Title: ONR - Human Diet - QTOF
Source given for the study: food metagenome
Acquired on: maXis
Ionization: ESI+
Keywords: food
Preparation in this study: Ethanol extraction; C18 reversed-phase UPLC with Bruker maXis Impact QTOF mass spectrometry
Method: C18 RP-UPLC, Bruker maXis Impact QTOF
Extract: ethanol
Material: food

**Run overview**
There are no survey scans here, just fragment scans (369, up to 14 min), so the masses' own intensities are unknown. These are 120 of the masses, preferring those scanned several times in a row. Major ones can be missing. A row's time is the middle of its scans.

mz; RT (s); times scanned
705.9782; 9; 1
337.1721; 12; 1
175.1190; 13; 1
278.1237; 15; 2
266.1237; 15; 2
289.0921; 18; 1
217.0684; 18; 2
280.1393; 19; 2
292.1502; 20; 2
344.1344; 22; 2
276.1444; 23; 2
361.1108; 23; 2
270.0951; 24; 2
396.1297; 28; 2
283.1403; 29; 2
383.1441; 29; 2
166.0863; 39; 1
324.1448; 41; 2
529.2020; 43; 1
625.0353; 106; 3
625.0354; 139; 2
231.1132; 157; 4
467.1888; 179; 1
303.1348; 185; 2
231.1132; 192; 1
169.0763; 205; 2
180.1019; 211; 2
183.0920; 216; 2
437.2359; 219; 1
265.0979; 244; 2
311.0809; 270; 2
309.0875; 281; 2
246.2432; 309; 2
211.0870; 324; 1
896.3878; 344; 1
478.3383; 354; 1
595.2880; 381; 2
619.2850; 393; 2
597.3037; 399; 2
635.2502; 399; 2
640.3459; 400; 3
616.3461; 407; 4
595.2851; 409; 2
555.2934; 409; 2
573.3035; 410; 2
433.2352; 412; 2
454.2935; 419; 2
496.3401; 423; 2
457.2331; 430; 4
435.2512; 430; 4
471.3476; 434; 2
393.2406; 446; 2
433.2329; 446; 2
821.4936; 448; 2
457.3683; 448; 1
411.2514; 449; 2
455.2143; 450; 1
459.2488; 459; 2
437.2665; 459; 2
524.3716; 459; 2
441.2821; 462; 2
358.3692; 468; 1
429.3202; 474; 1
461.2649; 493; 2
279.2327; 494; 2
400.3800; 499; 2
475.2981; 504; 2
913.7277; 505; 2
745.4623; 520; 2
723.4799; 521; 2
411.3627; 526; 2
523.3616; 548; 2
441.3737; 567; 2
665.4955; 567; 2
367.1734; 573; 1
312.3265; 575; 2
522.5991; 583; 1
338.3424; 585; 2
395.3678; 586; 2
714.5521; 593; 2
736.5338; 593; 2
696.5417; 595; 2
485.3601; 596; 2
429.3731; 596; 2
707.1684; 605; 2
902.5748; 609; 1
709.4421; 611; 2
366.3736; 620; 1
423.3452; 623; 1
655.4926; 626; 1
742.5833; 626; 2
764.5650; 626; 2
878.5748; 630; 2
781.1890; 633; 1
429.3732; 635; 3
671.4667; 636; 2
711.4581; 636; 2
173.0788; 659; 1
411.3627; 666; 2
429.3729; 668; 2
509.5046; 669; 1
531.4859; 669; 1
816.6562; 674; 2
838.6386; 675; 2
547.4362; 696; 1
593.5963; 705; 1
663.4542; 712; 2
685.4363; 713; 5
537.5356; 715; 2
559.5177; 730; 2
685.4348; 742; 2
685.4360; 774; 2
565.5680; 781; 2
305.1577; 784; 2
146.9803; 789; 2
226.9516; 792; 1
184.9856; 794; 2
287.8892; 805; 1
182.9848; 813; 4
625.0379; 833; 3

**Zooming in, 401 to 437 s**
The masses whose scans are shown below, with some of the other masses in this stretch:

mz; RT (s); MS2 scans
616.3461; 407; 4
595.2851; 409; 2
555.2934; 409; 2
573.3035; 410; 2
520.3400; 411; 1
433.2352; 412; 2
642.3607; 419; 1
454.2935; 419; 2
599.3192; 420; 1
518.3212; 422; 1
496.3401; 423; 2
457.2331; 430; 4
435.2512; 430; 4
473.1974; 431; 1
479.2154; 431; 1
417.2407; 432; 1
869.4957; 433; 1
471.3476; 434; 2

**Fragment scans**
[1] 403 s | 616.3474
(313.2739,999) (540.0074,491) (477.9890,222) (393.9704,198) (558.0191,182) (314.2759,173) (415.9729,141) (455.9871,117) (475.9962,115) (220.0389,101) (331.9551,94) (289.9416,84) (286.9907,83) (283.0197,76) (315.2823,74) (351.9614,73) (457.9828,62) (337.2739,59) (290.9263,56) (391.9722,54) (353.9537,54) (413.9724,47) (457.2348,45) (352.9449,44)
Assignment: Likely formula C27H54NO12P ([M+H]+, ion C27H55NO12P+). Some main peaks are unassigned, so the spectrum may be mixed.

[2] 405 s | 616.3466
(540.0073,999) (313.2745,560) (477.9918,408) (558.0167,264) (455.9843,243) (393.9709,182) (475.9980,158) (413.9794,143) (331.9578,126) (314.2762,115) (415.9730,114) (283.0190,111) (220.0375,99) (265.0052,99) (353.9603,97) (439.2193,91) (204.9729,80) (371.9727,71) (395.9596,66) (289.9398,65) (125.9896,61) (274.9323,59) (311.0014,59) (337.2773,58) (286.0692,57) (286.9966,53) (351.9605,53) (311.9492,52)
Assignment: Composition C27H55NO12P+; not identified further. Some main peaks are unassigned, so the spectrum may be mixed.

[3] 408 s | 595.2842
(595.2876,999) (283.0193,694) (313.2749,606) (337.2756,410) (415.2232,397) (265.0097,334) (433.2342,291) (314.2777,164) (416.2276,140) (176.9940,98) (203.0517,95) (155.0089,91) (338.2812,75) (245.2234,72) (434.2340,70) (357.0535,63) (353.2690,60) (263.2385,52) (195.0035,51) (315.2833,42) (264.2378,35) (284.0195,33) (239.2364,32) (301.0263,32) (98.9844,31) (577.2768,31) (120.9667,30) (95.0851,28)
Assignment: Probably LPI 16:0, C25H49O12P, as [M+Na]+. Confidence 0.80.
Assigned peaks:
  m/z 595.2876 C25H49NaO12P+ (precursor)
  m/z 577.2768 C25H47NaO11P+
  m/z 415.2232 C19H37NaO6P+
  m/z 353.2690 C21H37O4+
  m/z 313.2749 C19H37O3+
  m/z 283.0193 C6H13NaO9P+
  m/z 239.2364 C16H31O+
  m/z 203.0517 C6H12NaO6+
  m/z 195.0035 C3H9NaO6P+
  m/z 95.0851 C7H11+

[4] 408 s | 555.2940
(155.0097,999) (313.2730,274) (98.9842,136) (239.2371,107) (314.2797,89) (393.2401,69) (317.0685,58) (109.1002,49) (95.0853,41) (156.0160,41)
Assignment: Probably LPI 16:0, C25H49O12P, as [M+H-H2O]+. Confidence 0.74.
Assigned peaks:
  m/z 393.2401 C19H38O6P+
  m/z 313.2730 C19H37O3+
  m/z 239.2371 C16H31O+
  m/z 155.0097 C3H8O5P+
  m/z 109.1002 C8H13+
  m/z 98.9842 H4O4P+
  m/z 95.0853 C7H11+

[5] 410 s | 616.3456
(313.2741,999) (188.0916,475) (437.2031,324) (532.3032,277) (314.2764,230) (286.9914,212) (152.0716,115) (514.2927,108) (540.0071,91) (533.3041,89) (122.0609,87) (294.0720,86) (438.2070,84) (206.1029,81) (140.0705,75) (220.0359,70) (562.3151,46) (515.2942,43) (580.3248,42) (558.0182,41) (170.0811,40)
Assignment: Likely formula C27H54NO12P ([M+H]+, ion C27H55NO12P+). Confidence 0.90.
Chance of each structure for C27H54NO12P [M+H]+:
  CCCCCCCCCCCCCCCC(=O)OCC(O)COP(=O)(O)OCCNCC1(O)OCC(O)C(O)C1O: 41%
  CCCCCCCCCCCCCCCC(=O)OC(CO)COP(=O)(O)OCCNCC1(O)OCC(O)C(O)C1O: 13%
  not listed: 46%
Assigned peaks:
  m/z 580.3248 C27H51NO10P+
  m/z 562.3151 C27H49NO9P+
  m/z 532.3032 C26H47NO8P+
  m/z 514.2927 C26H45NO7P+
  m/z 313.2741 C19H37O3+
  m/z 206.1029 C8H16NO5+
  m/z 188.0916 C8H14NO4+
  m/z 170.0811 C8H12NO3+
  m/z 152.0716 C8H10NO2+
  m/z 140.0705 C7H10NO2+
  m/z 122.0609 C7H8NO+

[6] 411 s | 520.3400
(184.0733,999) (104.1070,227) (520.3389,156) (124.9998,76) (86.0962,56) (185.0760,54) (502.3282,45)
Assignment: Lipid: LPC 18:2 (C26H50NO7P, [M+H]+).
Assigned peaks:
  m/z 520.3389 C26H51NO7P+ (precursor)
  m/z 502.3282 C26H49NO6P+
  m/z 184.0733 C5H15NO4P+
  m/z 124.9998 C2H6O4P+
  m/z 104.1070 C5H14NO+
  m/z 86.0962 C5H12N+

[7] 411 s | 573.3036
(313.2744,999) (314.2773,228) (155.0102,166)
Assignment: Appears at about the same time as scan 3, and the two masses fit one molecule, C25H49O12P, as [M+Na]+ there and [M+H]+ here. Probably LPI 16:0, C25H49O12P, as [M+H]+. Confidence 0.90.
Assigned peaks:
  m/z 313.2744 C19H37O3+
  m/z 155.0102 C3H8O5P+

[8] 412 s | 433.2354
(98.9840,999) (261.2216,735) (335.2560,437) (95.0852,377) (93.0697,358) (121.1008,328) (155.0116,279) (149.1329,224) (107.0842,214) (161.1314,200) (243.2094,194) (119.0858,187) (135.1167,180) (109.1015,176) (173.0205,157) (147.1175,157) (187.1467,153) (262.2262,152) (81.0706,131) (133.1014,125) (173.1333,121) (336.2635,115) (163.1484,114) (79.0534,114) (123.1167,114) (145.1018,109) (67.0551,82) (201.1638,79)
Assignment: Likely formula C21H37O7P ([M+H]+, ion C21H38O7P+). Confidence 0.90.
Assigned peaks:
  m/z 261.2216 C18H29O+
  m/z 201.1638 C15H21+
  m/z 173.1333 C13H17+
  m/z 173.0205 C3H10O6P+
  m/z 163.1484 C12H19+
  m/z 149.1329 C11H17+
  m/z 147.1175 C11H15+
  m/z 145.1018 C11H13+
  m/z 135.1167 C10H15+
  m/z 133.1014 C10H13+
  m/z 123.1167 C9H15+
  m/z 121.1008 C9H13+
  m/z 119.0858 C9H11+
  m/z 109.1015 C8H13+
  m/z 98.9840 H4O4P+
  m/z 95.0852 C7H11+
  m/z 93.0697 C7H9+
  m/z 81.0706 C6H9+
  m/z 79.0534 C6H7+
  m/z 67.0551 C5H7+

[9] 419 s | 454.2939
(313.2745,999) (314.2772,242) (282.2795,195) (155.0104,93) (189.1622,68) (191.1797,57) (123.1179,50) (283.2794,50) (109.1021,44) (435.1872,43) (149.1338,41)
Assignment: Lipid: LPE 16:0 (C21H44NO7P, [M+H]+).
Assigned peaks:
  m/z 313.2745 C19H37O3+
  m/z 282.2795 C18H36NO+
  m/z 191.1797 C14H23+
  m/z 155.0104 C3H8O5P+
  m/z 109.1021 C8H13+

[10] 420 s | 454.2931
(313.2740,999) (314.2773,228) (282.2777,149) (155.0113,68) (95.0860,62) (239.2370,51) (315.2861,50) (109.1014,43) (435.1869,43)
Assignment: Fragments are those of a lysophosphatidylethanolamine. Mass fits LPE 16:0, C21H44NO7P, as [M+H]+. Branching and the place of the chain on the backbone are not determined.
Assigned peaks:
  m/z 313.2740 C19H37O3+
  m/z 239.2370 C16H31O+
  m/z 155.0113 C3H8O5P+
  m/z 109.1014 C8H13+
  m/z 95.0860 C7H11+

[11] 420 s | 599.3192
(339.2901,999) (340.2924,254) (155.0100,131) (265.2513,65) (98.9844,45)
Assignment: Likely formula C27H51O12P ([M+H]+, ion C27H52O12P+). Confidence 0.99. Class: Glycerophospholipids.
Assigned peaks:
  m/z 339.2901 C21H39O3+
  m/z 155.0100 C3H8O5P+
  m/z 98.9844 H4O4P+

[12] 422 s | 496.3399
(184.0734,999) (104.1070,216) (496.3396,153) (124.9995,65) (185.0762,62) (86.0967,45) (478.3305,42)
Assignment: Lipid: LPC 16:0 (C24H50NO7P, [M+H]+). The spectrum gives chain length, not branching or attachment site.
Assigned peaks:
  m/z 496.3396 C24H51NO7P+ (precursor)
  m/z 478.3305 C24H49NO6P+
  m/z 184.0734 C5H15NO4P+
  m/z 124.9995 C2H6O4P+
  m/z 104.1070 C5H14NO+
  m/z 86.0967 C5H12N+

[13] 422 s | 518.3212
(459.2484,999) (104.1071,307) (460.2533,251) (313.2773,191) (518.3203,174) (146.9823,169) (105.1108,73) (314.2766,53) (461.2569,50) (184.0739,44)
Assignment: Appears at about the same time as scan 12, and together they fit one molecule, C24H50NO7P, as [M+H]+ there and [M+Na]+ here. Tentative: LPC 16:0 (C24H50NO7P, [M+Na]+).
Assigned peaks:
  m/z 518.3203 C24H50NNaO7P+ (precursor)
  m/z 459.2484 C21H41NaO7P+
  m/z 313.2773 C22H35N+•
  m/z 146.9823 C2H5NaO4P+
  m/z 104.1071 C5H14NO+

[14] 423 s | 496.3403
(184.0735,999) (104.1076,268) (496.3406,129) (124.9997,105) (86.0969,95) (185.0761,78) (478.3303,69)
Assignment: lysophosphatidylcholine; LPC 16:0; C24H50NO7P; [M+H]+.
Assigned peaks:
  m/z 496.3406 C24H51NO7P+ (precursor)
  m/z 478.3303 C24H49NO6P+
  m/z 184.0735 C5H15NO4P+
  m/z 124.9997 C2H6O4P+
  m/z 104.1076 C5H14NO+
  m/z 86.0969 C5H12N+

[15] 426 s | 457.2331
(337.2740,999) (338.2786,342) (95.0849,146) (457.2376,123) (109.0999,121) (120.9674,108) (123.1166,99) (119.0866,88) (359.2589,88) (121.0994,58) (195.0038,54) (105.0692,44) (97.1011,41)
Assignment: Composition C21H39NaO7P+; not identified further. This scan alone may not settle the call.

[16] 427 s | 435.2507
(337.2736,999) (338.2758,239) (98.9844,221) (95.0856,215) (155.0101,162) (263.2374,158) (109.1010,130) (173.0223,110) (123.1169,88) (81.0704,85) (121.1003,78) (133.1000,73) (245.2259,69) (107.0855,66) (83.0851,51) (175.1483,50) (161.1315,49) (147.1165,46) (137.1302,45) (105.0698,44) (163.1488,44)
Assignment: A weak lead: LPA 18:2, C21H39O7P, [M+H]+. Confidence 0.58.
Assigned peaks:
  m/z 337.2736 C21H37O3+
  m/z 263.2374 C18H31O+
  m/z 245.2259 C18H29+
  m/z 175.1483 C13H19+
  m/z 163.1488 C12H19+
  m/z 161.1315 C12H17+
  m/z 155.0101 C3H8O5P+
  m/z 147.1165 C11H15+
  m/z 123.1169 C9H15+
  m/z 121.1003 C9H13+
  m/z 109.1010 C8H13+
  m/z 107.0855 C8H11+
  m/z 105.0698 C8H9+
  m/z 98.9844 H4O4P+
  m/z 95.0856 C7H11+
  m/z 83.0851 C6H11+
  m/z 81.0704 C6H9+

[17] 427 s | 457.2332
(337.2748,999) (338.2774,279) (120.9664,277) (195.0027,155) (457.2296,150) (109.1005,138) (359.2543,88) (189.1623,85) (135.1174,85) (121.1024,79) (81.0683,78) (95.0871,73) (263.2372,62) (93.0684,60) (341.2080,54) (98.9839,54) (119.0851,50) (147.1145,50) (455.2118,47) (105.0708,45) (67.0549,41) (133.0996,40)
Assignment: Appears at about the same time as scan 16, and the two masses fit one molecule, C21H39O7P, as [M+H]+ there and [M+Na]+ here. So this ion is probably C21H39NaO7P+.

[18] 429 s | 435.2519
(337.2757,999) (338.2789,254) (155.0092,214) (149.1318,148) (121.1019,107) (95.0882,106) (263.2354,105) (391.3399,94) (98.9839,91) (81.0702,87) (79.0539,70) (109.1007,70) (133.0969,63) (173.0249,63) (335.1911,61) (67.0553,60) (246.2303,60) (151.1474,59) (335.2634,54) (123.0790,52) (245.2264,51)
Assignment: Composition C21H40O7P+; not identified further. This ion alone may not settle the call.

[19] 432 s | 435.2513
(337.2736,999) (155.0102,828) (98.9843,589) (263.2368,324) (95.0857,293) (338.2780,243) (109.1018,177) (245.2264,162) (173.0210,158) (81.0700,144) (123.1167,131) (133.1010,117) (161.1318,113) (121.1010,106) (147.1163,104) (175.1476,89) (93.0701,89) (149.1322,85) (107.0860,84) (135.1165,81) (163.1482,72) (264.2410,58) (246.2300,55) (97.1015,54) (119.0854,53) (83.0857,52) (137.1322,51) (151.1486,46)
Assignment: A weak lead: LPA 18:2, C21H39O7P, [M+H]+. Confidence 0.58.
Assigned peaks:
  m/z 337.2736 C21H37O3+
  m/z 263.2368 C18H31O+
  m/z 245.2264 C18H29+
  m/z 175.1476 C13H19+
  m/z 173.0210 C3H10O6P+
  m/z 163.1482 C12H19+
  m/z 161.1318 C12H17+
  m/z 155.0102 C3H8O5P+
  m/z 151.1486 C11H19+
  m/z 149.1322 C11H17+
  m/z 147.1163 C11H15+
  m/z 137.1322 C10H17+
  m/z 135.1165 C10H15+
  m/z 133.1010 C10H13+
  m/z 123.1167 C9H15+
  m/z 121.1010 C9H13+
  m/z 119.0854 C9H11+
  m/z 109.1018 C8H13+
  m/z 107.0860 C8H11+
  m/z 98.9843 H4O4P+
  m/z 97.1015 C7H13+
  m/z 95.0857 C7H11+
  m/z 93.0701 C7H9+
  m/z 83.0857 C6H11+
  m/z 81.0700 C6H9+

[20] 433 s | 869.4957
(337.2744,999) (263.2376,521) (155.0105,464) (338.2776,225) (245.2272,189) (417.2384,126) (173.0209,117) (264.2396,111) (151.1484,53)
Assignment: Elutes with scan 16, and together they fit one molecule, C21H39O7P, as [M+H]+ there and [2M+H]+ here. Probably LPA 18:2, C21H39O7P, as [2M+H]+. This ion alone may not settle the call. Confidence 0.70.
Assigned peaks:
  m/z 417.2384 C21H38O6P+
  m/z 337.2744 C21H37O3+
  m/z 263.2376 C18H31O+
  m/z 245.2272 C18H29+
  m/z 173.0209 C3H10O6P+
  m/z 155.0105 C3H8O5P+
  m/z 151.1484 C11H19+

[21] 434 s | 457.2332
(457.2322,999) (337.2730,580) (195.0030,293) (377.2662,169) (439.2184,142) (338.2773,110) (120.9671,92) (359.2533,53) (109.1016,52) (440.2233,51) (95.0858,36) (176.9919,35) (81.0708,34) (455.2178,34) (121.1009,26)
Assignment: Comes out with scan 20, and the two masses fit one molecule, C21H39O7P, as [2M+H]+ there and [M+Na]+ here. So this ion is probably C21H39NaO7P+.

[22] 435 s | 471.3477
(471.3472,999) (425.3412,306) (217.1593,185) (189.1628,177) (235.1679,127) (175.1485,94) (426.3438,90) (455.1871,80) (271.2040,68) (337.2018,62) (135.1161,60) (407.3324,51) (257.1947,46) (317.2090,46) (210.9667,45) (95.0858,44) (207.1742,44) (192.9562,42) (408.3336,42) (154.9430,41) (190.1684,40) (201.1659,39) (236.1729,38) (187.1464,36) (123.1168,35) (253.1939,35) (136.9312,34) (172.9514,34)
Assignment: Composition C30H47O4+; not identified further. This scan alone may not settle the call.

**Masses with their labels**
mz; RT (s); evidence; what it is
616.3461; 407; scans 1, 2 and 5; probably C27H54NO12P [M+H]+ (the spectrum may be mixed)
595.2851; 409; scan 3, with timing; probably [M+Na]+ of the molecule that gives 573.3035 (likely LPI 16:0)
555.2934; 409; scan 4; likely LPI 16:0, C25H49O12P [M+H-H2O]+
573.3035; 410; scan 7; likely LPI 16:0, C25H49O12P [M+H]+
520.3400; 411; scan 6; LPC 18:2, C26H50NO7P [M+H]+
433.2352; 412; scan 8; probably C21H37O7P [M+H]+
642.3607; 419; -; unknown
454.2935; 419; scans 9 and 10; LPE 16:0, C21H44NO7P [M+H]+
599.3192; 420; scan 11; probably C27H51O12P [M+H]+
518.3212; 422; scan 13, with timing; probably [M+Na]+ of the molecule that gives 496.3401 (LPC 16:0)
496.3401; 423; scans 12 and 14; LPC 16:0, C24H50NO7P [M+H]+
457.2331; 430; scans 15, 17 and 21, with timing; probably [M+Na]+ of the molecule that gives 869.4957 (likely LPA 18:2)
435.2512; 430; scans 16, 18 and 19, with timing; probably [M+H]+ of the molecule that gives 869.4957 (likely LPA 18:2)
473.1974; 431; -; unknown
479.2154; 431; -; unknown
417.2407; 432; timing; probably [M+H-H2O]+ of the molecule that gives 869.4957 (likely LPA 18:2)
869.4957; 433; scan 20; likely LPA 18:2, C21H39O7P [2M+H]+
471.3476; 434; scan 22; probably C30H47O4+

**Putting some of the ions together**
- At 410 s, 2 masses probably come from one molecule, likely LPI 16:0 (C25H49O12P): 573.3035 [M+H]+ and 595.2851 [M+Na]+.
- At 423 s, 2 masses probably come from one molecule, LPC 16:0 (C24H50NO7P): 496.3401 [M+H]+ and 518.3212 [M+Na]+.
- At 433 s, 4 masses probably come from one molecule, likely LPA 18:2 (C21H39O7P): 869.4957 [2M+H]+, 435.2512 [M+H]+, 457.2331 [M+Na]+ and 417.2407 [M+H-H2O]+.